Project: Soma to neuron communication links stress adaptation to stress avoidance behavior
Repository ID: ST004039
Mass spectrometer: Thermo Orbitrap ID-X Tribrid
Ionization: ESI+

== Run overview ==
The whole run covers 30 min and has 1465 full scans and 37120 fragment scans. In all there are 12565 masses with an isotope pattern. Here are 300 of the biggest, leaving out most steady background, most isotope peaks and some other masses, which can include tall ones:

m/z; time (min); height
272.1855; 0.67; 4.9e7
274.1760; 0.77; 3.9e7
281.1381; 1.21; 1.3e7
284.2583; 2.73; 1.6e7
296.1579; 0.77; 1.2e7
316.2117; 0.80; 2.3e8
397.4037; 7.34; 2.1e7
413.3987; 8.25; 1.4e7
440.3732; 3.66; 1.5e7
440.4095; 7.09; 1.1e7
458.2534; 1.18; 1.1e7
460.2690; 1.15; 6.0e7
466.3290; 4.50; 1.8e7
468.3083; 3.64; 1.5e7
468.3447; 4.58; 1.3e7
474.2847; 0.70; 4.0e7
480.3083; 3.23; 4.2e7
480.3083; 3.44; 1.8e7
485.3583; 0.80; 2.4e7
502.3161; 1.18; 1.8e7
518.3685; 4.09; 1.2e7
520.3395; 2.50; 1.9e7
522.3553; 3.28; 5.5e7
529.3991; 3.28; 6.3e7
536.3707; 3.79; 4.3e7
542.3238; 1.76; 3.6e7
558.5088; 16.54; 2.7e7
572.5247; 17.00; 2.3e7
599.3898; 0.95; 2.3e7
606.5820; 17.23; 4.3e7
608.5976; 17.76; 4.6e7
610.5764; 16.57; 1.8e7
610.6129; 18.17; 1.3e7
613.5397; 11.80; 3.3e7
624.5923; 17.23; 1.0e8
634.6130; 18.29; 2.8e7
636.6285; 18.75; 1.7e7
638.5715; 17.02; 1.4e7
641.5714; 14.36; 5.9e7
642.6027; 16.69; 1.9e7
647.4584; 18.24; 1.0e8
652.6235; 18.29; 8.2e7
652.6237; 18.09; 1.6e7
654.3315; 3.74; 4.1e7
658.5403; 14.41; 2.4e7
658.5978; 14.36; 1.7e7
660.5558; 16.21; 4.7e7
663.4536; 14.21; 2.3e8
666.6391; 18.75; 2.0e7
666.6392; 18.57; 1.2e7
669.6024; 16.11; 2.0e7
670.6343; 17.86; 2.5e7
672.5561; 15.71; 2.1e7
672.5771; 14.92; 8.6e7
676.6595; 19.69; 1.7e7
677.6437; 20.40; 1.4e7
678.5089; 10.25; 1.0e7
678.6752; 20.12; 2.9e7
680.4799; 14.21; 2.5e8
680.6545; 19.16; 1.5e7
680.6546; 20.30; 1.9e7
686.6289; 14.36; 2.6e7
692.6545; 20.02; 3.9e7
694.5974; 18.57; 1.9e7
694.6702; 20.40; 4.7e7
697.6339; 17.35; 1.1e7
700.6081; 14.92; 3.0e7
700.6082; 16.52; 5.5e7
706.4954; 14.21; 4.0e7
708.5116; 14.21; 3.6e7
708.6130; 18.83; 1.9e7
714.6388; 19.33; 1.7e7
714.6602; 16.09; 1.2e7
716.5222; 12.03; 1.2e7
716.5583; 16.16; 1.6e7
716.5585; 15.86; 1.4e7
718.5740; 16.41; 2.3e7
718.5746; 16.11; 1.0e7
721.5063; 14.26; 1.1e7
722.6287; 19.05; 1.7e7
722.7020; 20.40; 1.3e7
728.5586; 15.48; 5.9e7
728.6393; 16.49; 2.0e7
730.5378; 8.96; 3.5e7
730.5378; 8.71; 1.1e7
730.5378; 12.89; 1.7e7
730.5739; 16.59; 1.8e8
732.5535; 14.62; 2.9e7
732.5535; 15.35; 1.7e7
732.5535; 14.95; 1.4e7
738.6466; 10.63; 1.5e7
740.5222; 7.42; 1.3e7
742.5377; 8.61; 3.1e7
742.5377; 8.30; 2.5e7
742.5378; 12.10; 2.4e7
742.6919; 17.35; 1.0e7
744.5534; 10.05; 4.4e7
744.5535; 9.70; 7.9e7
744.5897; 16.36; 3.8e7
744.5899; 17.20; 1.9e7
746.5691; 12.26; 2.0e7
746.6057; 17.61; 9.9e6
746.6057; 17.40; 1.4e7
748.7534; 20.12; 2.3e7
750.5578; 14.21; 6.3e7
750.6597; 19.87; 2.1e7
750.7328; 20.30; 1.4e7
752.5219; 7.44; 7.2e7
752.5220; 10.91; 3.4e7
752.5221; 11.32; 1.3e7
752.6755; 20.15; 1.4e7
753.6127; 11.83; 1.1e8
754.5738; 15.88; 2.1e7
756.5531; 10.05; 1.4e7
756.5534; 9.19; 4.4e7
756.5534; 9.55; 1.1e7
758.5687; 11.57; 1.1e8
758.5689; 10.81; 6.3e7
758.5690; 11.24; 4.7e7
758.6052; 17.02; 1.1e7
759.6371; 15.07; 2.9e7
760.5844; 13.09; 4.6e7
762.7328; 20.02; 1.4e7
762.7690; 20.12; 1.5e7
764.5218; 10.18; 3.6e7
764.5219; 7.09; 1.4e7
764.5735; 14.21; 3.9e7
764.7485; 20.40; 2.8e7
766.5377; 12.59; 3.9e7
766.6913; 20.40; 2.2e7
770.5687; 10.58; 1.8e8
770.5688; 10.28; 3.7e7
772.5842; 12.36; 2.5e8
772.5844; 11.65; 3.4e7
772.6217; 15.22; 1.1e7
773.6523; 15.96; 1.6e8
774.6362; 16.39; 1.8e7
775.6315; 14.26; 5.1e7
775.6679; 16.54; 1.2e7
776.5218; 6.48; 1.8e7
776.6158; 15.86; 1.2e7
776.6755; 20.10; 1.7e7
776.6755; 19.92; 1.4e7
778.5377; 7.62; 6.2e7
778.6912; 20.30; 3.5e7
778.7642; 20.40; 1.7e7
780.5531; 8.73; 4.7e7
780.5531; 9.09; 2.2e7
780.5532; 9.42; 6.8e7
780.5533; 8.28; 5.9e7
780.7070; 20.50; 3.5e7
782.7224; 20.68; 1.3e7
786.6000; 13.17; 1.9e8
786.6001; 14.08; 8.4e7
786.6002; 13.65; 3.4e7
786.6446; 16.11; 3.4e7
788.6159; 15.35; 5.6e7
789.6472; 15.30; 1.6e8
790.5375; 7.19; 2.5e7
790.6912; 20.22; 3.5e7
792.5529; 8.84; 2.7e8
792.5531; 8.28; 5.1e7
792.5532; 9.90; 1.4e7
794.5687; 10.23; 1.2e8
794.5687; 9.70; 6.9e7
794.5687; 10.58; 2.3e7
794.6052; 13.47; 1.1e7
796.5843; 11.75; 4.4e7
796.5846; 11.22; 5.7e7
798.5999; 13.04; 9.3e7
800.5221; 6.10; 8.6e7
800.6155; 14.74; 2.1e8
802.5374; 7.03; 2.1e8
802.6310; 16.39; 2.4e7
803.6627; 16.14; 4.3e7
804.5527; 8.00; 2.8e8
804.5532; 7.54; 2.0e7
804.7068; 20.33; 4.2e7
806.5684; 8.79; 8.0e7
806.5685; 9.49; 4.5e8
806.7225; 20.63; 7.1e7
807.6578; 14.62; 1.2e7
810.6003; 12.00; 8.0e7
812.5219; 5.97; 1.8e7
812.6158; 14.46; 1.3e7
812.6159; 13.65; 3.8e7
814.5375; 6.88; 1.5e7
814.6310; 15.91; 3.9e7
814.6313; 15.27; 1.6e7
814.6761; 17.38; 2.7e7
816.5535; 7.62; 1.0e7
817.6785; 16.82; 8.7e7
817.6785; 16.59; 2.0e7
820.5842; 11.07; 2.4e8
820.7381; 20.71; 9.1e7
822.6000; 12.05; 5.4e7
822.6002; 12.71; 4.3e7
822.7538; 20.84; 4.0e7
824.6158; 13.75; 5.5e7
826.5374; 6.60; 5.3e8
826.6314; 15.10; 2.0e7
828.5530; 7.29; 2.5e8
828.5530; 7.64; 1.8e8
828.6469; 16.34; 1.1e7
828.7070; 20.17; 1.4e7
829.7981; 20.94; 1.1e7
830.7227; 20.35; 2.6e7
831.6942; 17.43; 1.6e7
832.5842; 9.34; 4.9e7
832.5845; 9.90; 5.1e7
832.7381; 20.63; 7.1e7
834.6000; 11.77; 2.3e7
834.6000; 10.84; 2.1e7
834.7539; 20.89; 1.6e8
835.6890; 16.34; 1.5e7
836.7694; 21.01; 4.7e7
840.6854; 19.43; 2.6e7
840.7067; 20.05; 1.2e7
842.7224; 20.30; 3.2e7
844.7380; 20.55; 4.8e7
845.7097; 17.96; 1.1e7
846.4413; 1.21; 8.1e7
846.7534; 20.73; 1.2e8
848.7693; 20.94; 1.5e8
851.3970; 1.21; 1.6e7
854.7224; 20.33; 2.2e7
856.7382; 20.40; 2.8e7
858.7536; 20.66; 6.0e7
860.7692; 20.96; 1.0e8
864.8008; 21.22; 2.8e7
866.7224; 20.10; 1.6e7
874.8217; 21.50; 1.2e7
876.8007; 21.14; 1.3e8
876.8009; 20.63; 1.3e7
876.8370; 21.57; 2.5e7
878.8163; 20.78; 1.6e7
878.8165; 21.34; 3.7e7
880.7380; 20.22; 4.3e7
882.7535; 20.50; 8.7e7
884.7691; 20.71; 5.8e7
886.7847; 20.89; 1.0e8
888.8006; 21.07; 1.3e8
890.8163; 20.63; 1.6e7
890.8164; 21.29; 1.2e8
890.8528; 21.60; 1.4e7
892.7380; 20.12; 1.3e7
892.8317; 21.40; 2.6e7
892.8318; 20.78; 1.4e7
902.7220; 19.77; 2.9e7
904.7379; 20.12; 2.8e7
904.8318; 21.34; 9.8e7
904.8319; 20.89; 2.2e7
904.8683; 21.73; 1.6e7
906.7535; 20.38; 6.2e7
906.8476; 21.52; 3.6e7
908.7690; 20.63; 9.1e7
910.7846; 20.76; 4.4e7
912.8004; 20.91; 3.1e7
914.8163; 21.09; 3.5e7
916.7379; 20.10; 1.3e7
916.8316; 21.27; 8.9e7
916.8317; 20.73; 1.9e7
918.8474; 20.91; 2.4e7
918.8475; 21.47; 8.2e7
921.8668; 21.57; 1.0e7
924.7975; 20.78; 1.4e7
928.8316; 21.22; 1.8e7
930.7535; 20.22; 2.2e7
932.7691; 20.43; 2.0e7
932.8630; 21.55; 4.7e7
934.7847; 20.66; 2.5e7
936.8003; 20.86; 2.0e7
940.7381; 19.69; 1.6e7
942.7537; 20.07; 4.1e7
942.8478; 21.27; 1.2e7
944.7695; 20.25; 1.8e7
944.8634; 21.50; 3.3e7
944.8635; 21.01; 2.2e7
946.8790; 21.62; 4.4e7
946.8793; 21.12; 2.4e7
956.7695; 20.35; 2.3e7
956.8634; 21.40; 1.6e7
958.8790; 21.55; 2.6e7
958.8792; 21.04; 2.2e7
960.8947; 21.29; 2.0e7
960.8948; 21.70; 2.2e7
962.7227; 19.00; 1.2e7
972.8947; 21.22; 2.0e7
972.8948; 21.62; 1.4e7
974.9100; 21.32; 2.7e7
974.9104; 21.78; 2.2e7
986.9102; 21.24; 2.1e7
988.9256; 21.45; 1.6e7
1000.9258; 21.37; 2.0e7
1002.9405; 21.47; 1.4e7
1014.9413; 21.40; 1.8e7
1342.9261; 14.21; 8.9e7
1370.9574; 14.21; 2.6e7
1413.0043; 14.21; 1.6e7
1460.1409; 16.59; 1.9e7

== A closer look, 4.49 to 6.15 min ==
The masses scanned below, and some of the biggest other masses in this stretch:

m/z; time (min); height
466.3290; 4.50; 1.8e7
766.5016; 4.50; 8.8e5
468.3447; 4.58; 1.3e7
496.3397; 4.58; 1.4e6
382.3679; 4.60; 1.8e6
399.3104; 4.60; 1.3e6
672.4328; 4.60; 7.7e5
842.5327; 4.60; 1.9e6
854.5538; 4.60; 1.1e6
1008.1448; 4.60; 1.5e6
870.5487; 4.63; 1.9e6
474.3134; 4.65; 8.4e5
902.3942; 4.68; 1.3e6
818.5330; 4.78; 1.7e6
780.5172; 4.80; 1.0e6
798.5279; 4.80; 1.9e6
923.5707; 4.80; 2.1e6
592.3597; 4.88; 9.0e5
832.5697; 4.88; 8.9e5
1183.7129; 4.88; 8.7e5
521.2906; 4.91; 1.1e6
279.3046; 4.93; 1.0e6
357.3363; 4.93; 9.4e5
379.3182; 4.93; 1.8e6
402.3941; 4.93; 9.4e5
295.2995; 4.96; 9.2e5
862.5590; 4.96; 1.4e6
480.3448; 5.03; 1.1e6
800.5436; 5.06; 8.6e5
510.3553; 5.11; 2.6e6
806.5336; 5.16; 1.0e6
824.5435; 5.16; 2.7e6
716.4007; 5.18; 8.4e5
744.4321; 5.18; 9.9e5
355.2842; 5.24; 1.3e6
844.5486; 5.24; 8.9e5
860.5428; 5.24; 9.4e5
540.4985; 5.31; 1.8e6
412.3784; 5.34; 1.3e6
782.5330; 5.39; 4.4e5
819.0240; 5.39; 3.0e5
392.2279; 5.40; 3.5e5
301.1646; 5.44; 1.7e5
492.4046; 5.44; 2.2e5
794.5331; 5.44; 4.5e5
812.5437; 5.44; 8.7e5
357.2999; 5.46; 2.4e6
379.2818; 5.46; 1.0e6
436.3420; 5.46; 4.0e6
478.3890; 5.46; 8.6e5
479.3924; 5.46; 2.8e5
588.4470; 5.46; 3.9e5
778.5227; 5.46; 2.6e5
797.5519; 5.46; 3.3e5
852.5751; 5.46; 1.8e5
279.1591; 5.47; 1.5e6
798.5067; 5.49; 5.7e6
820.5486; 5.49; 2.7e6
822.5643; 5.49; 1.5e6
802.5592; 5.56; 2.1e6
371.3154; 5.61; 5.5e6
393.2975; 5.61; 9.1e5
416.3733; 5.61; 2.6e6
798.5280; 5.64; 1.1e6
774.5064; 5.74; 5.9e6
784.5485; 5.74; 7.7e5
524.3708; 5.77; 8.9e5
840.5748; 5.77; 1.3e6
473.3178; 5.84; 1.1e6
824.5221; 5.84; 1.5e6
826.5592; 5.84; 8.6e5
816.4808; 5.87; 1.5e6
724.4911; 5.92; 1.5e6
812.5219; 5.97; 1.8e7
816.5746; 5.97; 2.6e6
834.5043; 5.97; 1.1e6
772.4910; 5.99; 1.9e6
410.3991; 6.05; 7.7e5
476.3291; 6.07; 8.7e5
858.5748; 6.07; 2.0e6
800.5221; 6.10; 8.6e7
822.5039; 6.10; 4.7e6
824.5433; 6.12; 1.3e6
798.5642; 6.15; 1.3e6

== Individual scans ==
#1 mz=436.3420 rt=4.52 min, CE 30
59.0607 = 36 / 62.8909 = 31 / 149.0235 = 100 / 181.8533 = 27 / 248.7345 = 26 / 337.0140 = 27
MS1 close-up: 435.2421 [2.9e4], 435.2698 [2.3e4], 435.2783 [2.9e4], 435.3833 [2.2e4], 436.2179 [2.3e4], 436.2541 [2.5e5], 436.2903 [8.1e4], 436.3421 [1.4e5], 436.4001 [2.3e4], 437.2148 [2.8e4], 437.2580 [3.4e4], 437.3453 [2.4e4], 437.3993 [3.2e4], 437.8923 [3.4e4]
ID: Ion formula C26H46NO4+; adduct and structure open. This scan alone may not settle the call. Some main peaks are unassigned, so the spectrum may be mixed. The spectrum may be mixed.

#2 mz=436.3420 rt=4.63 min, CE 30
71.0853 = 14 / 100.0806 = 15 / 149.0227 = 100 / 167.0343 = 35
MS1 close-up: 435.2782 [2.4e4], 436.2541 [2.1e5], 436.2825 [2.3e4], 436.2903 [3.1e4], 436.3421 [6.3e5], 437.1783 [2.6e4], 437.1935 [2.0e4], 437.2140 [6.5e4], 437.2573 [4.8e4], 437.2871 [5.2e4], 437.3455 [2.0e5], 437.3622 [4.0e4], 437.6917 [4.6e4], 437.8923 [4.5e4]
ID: Likely formula C26H42O4 ([M+NH4]+, ion C26H46NO4+).
Chance of each structure for C26H42O4 [M+NH4]+: Dinonyl phthalate, CCCCCCCCCOC(=O)c1ccccc1C(=O)OCCCCCCCCC 0.11 | Octyl decyl phthalate, CCCCCCCCCCOC(=O)c1ccccc1C(=O)OCCCCCCCC 0.05 | 1-O-heptyl 2-O-undecyl benzene-1,2-dicarboxylate, CCCCCCCCCCCOC(=O)c1ccccc1C(=O)OCCCCCCC 0.04 | bis(2-ethylheptyl) benzene-1,2-dicarboxylate, CCCCCC(CC)COC(=O)c1ccccc1C(=O)OCC(CC)CCCCC 0.03 | something else 0.77
Peak formulas, by exact mass: 71.0853 C5H11+ | 149.0227 C8H5O3+ | 167.0343 C8H7O4+

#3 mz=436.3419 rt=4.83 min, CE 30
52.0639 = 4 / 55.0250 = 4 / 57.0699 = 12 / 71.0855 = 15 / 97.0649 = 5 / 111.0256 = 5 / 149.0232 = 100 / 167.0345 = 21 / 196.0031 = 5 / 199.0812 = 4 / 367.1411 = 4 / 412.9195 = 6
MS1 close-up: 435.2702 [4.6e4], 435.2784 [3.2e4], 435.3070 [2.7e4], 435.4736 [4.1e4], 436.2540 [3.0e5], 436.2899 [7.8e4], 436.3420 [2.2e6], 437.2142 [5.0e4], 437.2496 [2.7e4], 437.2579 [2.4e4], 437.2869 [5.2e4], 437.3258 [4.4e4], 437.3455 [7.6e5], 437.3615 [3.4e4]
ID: Likely formula C26H42O4 ([M+NH4]+, ion C26H46NO4+).
Peak formulas, by exact mass: 57.0699 C4H9+ | 71.0855 C5H11+ | 97.0649 C6H9O+ | 149.0232 C8H5O3+ | 167.0345 C8H7O4+

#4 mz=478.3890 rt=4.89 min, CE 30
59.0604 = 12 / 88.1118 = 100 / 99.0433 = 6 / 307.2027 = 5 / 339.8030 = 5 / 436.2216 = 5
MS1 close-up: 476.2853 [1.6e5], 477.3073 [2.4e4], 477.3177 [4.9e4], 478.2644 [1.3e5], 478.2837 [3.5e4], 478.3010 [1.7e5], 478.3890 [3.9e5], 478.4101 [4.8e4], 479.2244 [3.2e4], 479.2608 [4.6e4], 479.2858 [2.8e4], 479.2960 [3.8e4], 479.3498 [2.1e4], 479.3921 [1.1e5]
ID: Ion formula probably C29H52NO4+.
Peak formulas, by exact mass: 88.1118 C5H14N+ | 99.0433 C5H7O2+

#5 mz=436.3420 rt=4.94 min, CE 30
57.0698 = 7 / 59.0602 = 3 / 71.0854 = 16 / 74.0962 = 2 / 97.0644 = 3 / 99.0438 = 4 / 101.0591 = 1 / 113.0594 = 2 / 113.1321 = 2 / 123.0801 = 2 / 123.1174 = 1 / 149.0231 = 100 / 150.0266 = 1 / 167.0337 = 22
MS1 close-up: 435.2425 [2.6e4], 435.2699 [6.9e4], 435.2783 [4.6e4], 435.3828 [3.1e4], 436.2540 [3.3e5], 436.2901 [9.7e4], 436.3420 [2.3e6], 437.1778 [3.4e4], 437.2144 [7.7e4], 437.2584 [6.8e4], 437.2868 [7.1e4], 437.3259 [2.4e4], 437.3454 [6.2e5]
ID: Likely formula C26H42O4 ([M+NH4]+, ion C26H46NO4+).
Peak formulas, by exact mass: 57.0698 C4H9+ | 71.0854 C5H11+ | 149.0231 C8H5O3+ | 167.0337 C8H7O4+

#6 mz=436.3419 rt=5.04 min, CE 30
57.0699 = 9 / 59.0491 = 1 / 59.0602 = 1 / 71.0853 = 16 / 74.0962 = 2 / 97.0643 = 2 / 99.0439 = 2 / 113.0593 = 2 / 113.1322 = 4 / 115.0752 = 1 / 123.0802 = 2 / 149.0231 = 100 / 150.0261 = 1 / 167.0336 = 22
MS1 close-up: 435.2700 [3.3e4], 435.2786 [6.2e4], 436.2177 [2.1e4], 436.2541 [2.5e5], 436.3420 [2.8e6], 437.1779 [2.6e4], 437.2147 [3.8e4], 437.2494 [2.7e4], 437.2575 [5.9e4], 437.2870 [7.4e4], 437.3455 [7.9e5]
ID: Likely formula C26H42O4 ([M+NH4]+, ion C26H46NO4+). Likely class: Benzene and substituted derivatives.
Peak formulas, by exact mass: 57.0699 C4H9+ | 71.0853 C5H11+ | 149.0231 C8H5O3+ | 167.0336 C8H7O4+

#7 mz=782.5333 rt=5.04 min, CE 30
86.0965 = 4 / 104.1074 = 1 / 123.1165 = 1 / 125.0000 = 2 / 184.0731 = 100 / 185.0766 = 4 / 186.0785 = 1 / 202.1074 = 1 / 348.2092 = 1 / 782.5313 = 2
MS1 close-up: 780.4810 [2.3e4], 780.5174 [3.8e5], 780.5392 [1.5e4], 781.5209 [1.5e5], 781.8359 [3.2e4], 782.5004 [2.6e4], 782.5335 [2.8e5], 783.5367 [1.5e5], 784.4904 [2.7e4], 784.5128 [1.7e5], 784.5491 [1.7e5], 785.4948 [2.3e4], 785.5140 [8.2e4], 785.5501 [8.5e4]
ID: Ion formula probably C43H77NO9P+.
Peak formulas, by exact mass: 184.0731 C5H15NO4P+ | 782.5313 C43H77NO9P+ (precursor)

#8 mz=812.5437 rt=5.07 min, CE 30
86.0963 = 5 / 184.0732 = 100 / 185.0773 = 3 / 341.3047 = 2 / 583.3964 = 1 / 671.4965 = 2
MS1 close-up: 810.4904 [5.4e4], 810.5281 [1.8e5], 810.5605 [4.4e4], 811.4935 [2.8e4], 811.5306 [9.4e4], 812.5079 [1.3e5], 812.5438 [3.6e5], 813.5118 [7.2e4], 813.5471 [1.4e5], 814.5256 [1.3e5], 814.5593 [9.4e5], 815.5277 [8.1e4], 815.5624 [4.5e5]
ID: Ion formula C44H79NO10P+; adduct and structure open.
Peak formulas, by exact mass: 86.0963 C5H12N+ | 184.0732 C5H15NO4P+

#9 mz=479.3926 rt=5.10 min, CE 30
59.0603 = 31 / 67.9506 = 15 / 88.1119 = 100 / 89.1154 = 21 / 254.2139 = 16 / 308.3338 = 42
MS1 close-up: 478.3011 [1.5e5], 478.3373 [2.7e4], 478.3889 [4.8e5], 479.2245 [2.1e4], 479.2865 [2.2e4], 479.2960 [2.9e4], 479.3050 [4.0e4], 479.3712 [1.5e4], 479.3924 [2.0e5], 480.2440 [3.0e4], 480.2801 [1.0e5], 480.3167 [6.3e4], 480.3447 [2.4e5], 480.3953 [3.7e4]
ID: Ion formula C29H52NO4+; adduct and structure open. The selected precursor is its M+1 isotope peak.

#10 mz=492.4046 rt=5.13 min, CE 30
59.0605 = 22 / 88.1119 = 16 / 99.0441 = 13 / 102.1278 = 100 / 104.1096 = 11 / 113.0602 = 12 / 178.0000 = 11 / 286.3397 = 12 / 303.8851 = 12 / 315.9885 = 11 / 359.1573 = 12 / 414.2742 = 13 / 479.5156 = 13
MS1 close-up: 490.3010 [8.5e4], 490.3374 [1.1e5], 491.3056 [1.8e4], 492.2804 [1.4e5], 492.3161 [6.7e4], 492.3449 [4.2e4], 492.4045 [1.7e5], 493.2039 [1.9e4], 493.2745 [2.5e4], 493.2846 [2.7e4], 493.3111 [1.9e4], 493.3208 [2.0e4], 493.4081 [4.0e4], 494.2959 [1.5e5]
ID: Ion formula probably C30H54NO4+. This scan alone may not settle the call. The spectrum may be mixed.
Peak formulas, by exact mass: 88.1119 C5H14N+ | 99.0441 C5H7O2+ | 102.1278 C6H16N+ | 113.0602 C6H9O2+

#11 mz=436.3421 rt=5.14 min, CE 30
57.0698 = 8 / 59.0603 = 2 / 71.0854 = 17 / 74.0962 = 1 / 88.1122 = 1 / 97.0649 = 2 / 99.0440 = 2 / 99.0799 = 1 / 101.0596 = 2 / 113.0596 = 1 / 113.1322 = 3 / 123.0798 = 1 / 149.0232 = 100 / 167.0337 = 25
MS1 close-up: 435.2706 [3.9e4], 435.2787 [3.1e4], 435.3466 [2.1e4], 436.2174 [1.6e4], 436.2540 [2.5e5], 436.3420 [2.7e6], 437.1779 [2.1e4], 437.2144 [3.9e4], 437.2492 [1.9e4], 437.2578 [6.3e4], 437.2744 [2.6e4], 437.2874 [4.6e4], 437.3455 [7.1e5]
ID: Likely formula C26H42O4 ([M+NH4]+, ion C26H46NO4+). Likely class: Benzene and substituted derivatives.
Peak formulas, by exact mass: 57.0698 C4H9+ | 71.0854 C5H11+ | 149.0232 C8H5O3+ | 167.0337 C8H7O4+

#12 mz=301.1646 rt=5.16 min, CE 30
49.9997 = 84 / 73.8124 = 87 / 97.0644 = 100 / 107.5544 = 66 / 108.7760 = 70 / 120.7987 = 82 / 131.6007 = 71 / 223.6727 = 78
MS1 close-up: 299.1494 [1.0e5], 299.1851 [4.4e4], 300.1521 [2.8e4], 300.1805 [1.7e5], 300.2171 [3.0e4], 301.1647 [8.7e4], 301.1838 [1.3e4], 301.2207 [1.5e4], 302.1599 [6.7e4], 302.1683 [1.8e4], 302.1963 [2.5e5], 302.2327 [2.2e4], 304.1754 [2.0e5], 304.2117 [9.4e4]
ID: Ion formula probably C15H25O6+. Another ion of the same compound would help confirm this. Some main peaks are unassigned, so the spectrum may be mixed.

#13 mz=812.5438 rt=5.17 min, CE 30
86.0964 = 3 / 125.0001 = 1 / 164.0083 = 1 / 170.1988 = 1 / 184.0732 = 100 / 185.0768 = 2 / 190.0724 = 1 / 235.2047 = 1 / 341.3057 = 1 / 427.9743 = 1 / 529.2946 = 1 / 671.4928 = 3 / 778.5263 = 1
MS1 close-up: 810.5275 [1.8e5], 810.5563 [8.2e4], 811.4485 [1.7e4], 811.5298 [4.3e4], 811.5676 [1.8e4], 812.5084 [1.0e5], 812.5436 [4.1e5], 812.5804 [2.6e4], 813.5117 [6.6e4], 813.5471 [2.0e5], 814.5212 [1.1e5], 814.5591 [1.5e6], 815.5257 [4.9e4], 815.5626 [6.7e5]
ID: Ion formula C44H79NO10P+; adduct and structure open. Likely class: Glycerophospholipids.
Peak formulas, by exact mass: 184.0732 C5H15NO4P+

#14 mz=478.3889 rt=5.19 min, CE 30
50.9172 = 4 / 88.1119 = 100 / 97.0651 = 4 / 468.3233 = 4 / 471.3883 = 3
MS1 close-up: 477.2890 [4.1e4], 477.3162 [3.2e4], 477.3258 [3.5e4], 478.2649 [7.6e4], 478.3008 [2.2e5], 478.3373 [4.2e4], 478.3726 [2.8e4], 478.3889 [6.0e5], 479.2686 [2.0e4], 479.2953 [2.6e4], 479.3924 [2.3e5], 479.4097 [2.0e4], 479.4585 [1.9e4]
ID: Ion formula C29H52NO4+; adduct and structure open.
Peak formulas, by exact mass: 88.1119 C5H14N+

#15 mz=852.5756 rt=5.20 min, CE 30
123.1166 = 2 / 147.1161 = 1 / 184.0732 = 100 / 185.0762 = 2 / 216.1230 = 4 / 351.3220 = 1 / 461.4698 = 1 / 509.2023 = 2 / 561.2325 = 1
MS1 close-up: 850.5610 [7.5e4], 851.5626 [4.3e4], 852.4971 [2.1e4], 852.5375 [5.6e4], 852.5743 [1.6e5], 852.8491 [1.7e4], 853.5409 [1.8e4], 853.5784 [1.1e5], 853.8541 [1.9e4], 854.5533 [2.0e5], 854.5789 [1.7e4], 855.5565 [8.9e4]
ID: Tentatively PC(DiMe(11,3)/MonoMe(11,3)), CCCc1cc(C)c(CCCCCCCCCCC(=O)OC(COC(=O)CCCCCCCCCCc2oc(CCC)c(C)c2C)COP(=O)(O)OCC[N+](C)(C)C)o1 or a related isomer (C47H83NO10P, [M]+).
Peak formulas, by exact mass: 184.0732 C5H15NO4P+

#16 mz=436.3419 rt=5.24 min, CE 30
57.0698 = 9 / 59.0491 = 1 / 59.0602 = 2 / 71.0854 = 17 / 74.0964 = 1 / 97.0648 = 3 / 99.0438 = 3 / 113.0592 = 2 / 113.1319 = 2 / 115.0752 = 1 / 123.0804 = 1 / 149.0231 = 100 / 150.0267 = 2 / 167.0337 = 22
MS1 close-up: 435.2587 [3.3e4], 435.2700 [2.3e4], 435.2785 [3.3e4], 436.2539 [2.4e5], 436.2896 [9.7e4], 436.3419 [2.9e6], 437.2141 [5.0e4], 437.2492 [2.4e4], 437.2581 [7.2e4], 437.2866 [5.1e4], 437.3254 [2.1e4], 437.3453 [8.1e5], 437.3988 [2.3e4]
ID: Likely formula C26H42O4 ([M+NH4]+, ion C26H46NO4+). Likely class: Benzene and substituted derivatives.
Peak formulas, by exact mass: 57.0698 C4H9+ | 71.0854 C5H11+ | 149.0231 C8H5O3+ | 167.0337 C8H7O4+

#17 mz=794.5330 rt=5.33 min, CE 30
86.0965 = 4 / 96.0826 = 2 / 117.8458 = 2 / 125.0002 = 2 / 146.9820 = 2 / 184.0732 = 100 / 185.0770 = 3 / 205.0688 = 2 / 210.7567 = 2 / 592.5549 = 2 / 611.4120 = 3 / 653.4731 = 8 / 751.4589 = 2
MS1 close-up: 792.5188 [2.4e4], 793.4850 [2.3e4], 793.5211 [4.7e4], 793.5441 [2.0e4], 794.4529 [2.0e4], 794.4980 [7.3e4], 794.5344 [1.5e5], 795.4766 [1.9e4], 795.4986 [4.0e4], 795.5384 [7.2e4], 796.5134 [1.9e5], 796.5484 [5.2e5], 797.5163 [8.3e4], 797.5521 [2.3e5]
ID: Likely the lipid PC 36:6;O (C44H76NO9P, [M+H]+).
Peak formulas, by exact mass: 86.0965 C5H12N+ | 184.0732 C5H15NO4P+ | 653.4731 C34H70O9P+

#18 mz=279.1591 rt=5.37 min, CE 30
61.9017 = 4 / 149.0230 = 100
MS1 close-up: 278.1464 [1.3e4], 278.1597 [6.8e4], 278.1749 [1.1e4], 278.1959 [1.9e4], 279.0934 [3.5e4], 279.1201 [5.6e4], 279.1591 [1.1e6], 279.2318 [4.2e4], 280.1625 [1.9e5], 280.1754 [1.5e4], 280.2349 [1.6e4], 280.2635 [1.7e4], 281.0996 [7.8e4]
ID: Ion formula C16H23O4+; adduct and structure open. Likely class: Benzene and substituted derivatives. This scan alone may not settle the call.
Chance of each structure for C16H22O4 [M+H]+: Dibutyl phthalate, CCCCOC(=O)c1ccccc1C(=O)OCCCC 0.23 | Diisobutyl phthalate, CC(C)COC(=O)c1ccccc1C(=O)OCC(C)C 0.06 | Octyl hydrogen phthalate, CCCCCCCCOC(=O)c1ccccc1C(=O)O 0.04 | something else 0.67
Peak formulas, by exact mass: 149.0230 C8H5O3+

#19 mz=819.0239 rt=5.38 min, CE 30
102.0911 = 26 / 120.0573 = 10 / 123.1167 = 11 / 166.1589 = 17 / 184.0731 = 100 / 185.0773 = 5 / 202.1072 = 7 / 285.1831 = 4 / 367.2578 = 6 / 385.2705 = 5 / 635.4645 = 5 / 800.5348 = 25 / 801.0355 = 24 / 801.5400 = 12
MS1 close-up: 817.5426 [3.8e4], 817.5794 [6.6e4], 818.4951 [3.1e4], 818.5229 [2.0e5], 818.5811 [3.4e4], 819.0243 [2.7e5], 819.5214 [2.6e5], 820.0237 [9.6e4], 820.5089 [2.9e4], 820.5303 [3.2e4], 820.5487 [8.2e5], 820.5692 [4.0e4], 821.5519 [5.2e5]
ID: Fragments with one fitting formula: 166.1589 C11H20N+, 123.1167 C9H15+, 102.0911 C5H12NO+. No formula scored well. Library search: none. The spectrum may be mixed.

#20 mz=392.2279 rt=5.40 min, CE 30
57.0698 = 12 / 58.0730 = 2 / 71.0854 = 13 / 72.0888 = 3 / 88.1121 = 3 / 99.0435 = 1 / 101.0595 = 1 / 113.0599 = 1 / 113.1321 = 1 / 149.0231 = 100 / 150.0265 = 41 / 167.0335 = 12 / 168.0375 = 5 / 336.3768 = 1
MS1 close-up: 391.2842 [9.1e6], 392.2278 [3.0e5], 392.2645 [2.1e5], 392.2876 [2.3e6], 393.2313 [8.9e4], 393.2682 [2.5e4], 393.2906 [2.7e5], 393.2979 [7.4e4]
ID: Ion formula C18H34NO8+; adduct and structure open. Another ion of the same compound would help confirm this.
Peak formulas, by exact mass: 57.0698 C4H9+ | 71.0854 C5H11+ | 149.0231 C8H5O3+ | 167.0335 C8H7O4+

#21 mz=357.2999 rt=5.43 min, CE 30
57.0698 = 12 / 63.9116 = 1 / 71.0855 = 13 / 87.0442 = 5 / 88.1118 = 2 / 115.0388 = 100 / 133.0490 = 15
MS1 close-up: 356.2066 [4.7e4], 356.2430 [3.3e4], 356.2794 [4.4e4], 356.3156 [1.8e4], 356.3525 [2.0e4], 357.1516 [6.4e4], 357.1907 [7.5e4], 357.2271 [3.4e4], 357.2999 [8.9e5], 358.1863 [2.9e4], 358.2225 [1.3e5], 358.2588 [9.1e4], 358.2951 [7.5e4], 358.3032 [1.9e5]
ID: Likely formula C21H40O4 ([M+H]+, ion C21H41O4+).
Chance of each structure for C21H40O4 [M+H]+: bis(2-ethylhexyl) pentanedioate, CCCCC(CC)COC(=O)CCCC(=O)OCC(CC)CCCC 0.14 | bis(2-ethylhexyl) 2-methylbutanedioate, CCCCC(CC)COC(=O)CC(C)C(=O)OCC(CC)CCCC 0.03 | something else 0.83
Peak formulas, by exact mass: 57.0698 C4H9+ | 71.0855 C5H11+ | 87.0442 C4H7O2+ | 115.0388 C5H7O3+ | 133.0490 C5H9O4+

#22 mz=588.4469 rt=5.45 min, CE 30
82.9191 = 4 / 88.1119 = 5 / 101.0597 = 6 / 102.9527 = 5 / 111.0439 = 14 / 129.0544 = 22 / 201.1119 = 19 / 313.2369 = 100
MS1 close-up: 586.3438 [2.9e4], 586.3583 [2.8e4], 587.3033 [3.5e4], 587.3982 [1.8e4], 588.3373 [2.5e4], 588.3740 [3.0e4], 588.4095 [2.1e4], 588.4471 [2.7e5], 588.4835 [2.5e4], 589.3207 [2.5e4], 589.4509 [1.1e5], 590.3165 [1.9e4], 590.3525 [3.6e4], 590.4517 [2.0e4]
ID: Ion formula C32H62NO8+; adduct and structure open.
Peak formulas, by exact mass: 101.0597 C5H9O2+ | 111.0439 C6H7O2+ | 129.0544 C6H9O3+ | 201.1119 C10H17O4+ | 313.2369 C18H33O4+

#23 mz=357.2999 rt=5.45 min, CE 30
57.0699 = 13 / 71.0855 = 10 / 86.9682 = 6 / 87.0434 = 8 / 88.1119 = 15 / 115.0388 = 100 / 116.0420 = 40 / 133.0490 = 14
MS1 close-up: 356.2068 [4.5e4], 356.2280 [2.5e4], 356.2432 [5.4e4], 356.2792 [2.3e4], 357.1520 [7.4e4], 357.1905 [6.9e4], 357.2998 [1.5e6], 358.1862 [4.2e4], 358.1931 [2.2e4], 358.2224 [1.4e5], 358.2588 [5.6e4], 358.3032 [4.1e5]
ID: Likely formula C21H40O4 ([M+H]+, ion C21H41O4+).
Chance of each structure for C21H40O4 [M+H]+: bis(2-ethylhexyl) pentanedioate, CCCCC(CC)COC(=O)CCCC(=O)OCC(CC)CCCC 0.13 | bis(2-ethylhexyl) 2-methylbutanedioate, CCCCC(CC)COC(=O)CC(C)C(=O)OCC(CC)CCCC 0.03 | something else 0.84
Peak formulas, by exact mass: 57.0699 C4H9+ | 71.0855 C5H11+ | 87.0434 C4H7O2+ | 115.0388 C5H7O3+ | 133.0490 C5H9O4+

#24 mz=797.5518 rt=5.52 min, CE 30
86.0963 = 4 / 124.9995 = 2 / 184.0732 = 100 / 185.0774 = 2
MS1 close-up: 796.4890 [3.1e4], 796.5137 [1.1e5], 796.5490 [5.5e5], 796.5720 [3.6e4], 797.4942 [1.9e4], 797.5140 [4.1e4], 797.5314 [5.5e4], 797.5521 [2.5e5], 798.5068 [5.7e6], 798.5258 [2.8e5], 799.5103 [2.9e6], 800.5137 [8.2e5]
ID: Likely the lipid PC 36:5;O (C44H78NO9P, [M+H]+). The selected precursor is its M+1 isotope peak.

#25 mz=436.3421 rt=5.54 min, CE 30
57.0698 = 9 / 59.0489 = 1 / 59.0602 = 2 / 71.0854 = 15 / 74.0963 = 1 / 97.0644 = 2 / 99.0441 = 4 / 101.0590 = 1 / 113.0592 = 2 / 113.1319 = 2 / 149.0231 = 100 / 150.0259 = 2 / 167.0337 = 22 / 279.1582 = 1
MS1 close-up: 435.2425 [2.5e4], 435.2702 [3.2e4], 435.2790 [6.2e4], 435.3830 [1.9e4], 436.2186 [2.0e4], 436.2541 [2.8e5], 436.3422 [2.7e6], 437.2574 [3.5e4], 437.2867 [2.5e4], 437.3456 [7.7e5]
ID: Likely formula C26H42O4 ([M+NH4]+, ion C26H46NO4+).
Peak formulas, by exact mass: 57.0698 C4H9+ | 71.0854 C5H11+ | 149.0231 C8H5O3+ | 167.0337 C8H7O4+

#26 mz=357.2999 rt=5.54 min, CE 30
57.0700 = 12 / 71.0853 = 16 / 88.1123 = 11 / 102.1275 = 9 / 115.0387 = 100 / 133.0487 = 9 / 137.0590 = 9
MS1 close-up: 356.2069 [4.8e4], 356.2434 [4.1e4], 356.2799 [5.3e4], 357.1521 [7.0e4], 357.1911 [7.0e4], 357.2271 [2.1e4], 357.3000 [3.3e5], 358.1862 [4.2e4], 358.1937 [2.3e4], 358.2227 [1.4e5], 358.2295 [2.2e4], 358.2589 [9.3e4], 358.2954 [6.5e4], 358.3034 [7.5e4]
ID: Likely formula C21H40O4 ([M+H]+, ion C21H41O4+).
Chance of each structure for C21H40O4 [M+H]+: bis(2-ethylhexyl) pentanedioate, CCCCC(CC)COC(=O)CCCC(=O)OCC(CC)CCCC 0.14 | bis(2-ethylhexyl) 2-methylbutanedioate, CCCCC(CC)COC(=O)CC(C)C(=O)OCC(CC)CCCC 0.03 | something else 0.83
Peak formulas, by exact mass: 57.0700 C4H9+ | 71.0853 C5H11+ | 115.0387 C5H7O3+ | 133.0487 C5H9O4+ | 137.0590 C8H9O2+

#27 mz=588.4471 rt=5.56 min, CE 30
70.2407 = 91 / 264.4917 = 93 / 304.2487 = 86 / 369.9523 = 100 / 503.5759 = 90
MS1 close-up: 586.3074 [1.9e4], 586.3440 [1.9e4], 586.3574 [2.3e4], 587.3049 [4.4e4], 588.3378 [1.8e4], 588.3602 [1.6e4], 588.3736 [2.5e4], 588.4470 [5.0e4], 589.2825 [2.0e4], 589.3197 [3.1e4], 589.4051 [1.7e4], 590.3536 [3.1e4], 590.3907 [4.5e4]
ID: Ion formula C32H62NO8+; adduct and structure open. This scan alone may not settle the call. Some main peaks are unassigned, so the spectrum may be mixed. The spectrum may be mixed.

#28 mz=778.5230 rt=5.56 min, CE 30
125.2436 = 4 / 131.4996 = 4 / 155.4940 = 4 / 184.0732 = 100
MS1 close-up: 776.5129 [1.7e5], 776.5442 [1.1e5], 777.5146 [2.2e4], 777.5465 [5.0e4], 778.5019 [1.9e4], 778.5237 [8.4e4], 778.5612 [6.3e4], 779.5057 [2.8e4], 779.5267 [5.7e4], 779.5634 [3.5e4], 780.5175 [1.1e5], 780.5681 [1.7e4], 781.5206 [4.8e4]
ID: Ion formula probably C40H77NO11P+. Another ion of the same compound would help confirm this.
Peak formulas, by exact mass: 184.0732 C5H15NO4P+

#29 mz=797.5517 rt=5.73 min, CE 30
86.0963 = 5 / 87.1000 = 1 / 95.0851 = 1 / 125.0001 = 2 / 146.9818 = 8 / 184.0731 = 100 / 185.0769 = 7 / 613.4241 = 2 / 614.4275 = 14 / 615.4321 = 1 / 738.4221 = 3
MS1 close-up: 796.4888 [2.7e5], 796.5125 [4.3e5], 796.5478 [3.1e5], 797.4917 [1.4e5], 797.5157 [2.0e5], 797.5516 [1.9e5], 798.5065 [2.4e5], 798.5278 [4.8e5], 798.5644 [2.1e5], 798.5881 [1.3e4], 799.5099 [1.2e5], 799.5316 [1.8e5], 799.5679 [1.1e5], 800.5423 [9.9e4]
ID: Likely the lipid PC 36:5;O (C44H78NO9P, [M+H]+). The selected precursor is its M+1 isotope peak. The spectrum may be mixed.

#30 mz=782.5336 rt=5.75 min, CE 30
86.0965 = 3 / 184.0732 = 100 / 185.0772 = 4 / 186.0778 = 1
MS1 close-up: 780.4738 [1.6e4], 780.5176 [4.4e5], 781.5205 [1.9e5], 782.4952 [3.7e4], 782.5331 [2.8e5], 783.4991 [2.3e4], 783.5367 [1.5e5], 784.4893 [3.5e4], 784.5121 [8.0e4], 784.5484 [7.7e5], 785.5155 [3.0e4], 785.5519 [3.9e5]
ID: Ion formula probably C43H77NO9P+.
Peak formulas, by exact mass: 184.0732 C5H15NO4P+

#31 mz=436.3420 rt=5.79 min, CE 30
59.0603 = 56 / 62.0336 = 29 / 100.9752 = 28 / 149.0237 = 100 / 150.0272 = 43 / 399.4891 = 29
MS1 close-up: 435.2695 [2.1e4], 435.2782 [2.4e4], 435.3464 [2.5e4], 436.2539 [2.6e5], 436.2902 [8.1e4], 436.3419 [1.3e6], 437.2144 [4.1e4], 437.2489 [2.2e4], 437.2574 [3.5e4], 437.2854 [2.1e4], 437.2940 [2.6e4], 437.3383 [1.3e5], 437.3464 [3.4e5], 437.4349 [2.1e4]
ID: Ion formula C26H46NO4+; adduct and structure open. This scan alone may not settle the call. Some main peaks are unassigned, so the spectrum may be mixed.

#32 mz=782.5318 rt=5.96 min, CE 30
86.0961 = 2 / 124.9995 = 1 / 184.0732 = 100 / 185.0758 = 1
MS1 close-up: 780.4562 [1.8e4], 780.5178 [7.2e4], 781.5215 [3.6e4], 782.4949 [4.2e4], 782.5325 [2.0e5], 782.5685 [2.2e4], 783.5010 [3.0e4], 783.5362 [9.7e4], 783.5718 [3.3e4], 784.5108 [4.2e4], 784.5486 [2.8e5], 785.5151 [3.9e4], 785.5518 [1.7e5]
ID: Ion formula probably C43H77NO9P+.
Peak formulas, by exact mass: 184.0732 C5H15NO4P+

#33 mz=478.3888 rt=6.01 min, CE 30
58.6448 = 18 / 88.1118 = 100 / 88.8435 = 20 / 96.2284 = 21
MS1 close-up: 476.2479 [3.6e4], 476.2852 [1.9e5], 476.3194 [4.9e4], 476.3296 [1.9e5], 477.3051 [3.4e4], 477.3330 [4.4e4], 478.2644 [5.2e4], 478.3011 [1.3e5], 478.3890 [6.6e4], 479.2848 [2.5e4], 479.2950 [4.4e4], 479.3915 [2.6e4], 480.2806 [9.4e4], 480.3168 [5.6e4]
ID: Ion formula probably C29H52NO4+. This scan alone may not settle the call. The spectrum may be mixed.
Peak formulas, by exact mass: 88.1118 C5H14N+

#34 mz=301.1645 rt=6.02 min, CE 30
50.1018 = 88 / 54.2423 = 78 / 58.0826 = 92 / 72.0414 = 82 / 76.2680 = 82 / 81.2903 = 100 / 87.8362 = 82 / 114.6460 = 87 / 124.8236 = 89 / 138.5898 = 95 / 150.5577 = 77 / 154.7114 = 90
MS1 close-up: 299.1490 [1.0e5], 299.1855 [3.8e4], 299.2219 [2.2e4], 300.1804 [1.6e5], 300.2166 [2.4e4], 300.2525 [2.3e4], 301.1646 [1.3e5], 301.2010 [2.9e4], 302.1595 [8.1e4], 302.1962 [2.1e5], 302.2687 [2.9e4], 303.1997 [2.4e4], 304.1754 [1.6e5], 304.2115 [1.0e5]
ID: Ion formula probably C15H25O6+. Another ion of the same compound would help confirm this. Some main peaks are unassigned, so the spectrum may be mixed.

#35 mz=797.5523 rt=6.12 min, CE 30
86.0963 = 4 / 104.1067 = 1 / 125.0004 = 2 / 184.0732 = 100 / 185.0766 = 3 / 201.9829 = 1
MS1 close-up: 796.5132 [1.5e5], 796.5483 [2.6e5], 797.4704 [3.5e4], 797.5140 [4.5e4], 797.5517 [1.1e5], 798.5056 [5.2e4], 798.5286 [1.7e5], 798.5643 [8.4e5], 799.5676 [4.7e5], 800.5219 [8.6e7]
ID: Likely the lipid PC 36:5;O (C44H78NO9P, [M+H]+). The selected precursor is its M+1 isotope peak.

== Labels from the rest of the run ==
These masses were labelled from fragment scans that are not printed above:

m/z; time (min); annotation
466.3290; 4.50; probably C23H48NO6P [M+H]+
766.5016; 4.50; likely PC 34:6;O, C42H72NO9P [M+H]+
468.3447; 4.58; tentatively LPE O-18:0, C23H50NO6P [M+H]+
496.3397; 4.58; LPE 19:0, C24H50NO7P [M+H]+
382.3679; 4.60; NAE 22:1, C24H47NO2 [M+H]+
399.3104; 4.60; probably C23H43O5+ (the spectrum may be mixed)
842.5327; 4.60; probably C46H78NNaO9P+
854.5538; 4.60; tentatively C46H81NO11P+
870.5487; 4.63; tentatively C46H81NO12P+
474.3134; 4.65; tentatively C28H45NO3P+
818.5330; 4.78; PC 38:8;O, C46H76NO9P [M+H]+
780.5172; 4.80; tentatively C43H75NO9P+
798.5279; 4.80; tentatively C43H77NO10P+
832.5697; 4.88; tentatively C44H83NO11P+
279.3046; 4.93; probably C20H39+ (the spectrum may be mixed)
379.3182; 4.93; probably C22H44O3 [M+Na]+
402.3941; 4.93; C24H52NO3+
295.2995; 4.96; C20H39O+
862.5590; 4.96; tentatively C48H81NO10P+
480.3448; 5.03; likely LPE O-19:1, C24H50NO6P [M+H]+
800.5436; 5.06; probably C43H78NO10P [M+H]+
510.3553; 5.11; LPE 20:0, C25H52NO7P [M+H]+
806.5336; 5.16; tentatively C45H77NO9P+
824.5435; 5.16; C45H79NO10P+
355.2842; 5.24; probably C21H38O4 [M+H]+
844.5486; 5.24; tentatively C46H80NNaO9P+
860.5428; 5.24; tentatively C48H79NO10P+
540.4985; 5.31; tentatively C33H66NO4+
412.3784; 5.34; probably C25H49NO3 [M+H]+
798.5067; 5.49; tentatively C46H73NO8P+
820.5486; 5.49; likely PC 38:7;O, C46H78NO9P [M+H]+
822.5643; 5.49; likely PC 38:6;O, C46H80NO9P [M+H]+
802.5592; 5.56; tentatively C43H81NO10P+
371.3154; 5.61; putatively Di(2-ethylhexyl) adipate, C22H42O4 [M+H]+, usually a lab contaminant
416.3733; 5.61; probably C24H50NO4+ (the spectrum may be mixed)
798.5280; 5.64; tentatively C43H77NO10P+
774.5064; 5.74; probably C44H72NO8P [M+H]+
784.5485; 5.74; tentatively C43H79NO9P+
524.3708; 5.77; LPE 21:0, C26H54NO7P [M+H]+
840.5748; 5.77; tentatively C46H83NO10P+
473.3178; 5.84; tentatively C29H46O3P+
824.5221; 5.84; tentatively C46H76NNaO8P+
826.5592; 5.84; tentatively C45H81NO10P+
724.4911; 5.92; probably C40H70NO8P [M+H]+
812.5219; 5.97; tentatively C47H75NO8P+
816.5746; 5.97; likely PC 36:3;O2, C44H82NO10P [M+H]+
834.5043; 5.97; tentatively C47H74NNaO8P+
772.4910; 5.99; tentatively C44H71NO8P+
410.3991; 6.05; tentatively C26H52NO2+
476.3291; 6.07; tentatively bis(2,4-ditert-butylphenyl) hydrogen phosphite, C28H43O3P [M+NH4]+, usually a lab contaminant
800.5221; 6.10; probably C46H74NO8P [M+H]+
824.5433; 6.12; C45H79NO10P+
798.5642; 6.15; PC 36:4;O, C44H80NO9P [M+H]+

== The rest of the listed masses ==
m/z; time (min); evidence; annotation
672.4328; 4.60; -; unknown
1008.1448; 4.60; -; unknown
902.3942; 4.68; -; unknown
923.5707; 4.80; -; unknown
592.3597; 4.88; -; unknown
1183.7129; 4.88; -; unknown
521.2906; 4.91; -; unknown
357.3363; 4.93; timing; probably [M+H]+ of the molecule that gives 379.3182 (C22H44O3)
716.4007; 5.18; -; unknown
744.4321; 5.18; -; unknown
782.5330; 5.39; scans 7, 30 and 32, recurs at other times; tentatively C43H77NO9P+ (perhaps background, or a peak's tail)
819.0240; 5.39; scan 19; unknown
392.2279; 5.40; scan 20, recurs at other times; probably C18H34NO8+ (perhaps background, or a peak's tail)
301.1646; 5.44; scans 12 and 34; tentatively C15H25O6+ (the spectrum may be mixed)
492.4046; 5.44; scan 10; tentatively C30H54NO4+ (the spectrum may be mixed)
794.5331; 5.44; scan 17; likely PC 36:6;O, C44H76NO9P [M+H]+
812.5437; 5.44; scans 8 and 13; C44H79NO10P+
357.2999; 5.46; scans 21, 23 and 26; probably C21H40O4 [M+H]+
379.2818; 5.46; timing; probably [M+Na]+ of the molecule that gives 357.2999 (C21H40O4)
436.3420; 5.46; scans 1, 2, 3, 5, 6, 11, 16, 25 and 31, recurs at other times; probably C26H42O4 [M+NH4]+ (perhaps background, or a peak's tail)
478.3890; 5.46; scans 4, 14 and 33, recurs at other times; tentatively C29H52NO4+ (perhaps background, or a peak's tail)
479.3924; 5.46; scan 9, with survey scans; probably an isotope peak of 478.3890
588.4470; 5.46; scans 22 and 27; C32H62NO8+
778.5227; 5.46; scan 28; tentatively C40H77NO11P+
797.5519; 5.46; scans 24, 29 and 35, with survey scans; probably an isotope peak of 796.5485
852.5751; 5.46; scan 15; tentatively PC(DiMe(11,3)/MonoMe(11,3)) or an isomer, C47H83NO10P [M]+
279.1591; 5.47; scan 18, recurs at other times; probably C16H23O4+ (perhaps background, or a peak's tail)
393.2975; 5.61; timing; probably [M+Na]+ of the molecule that gives 371.3154 (putatively Di(2-ethylhexyl) adipate), usually a lab contaminant
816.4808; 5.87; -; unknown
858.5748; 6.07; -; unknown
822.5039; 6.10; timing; probably [M+Na]+ of the molecule that gives 800.5221 (C46H74NO8P)

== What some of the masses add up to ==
- At 4.93 min, 2 masses probably come from one molecule, C22H44O3: 379.3182 [M+Na]+ and 357.3363 [M+H]+.
- At 5.46 min, 2 masses probably come from one molecule, C21H40O4: 357.2999 [M+H]+ and 379.2818 [M+Na]+.
- At 5.61 min, 2 masses probably come from one molecule, putatively Di(2-ethylhexyl) adipate (C22H42O4), usually a lab contaminant: 371.3154 [M+H]+ and 393.2975 [M+Na]+.
- At 6.10 min, 2 masses probably come from one molecule, C46H74NO8P: 800.5221 [M+H]+ and 822.5039 [M+Na]+.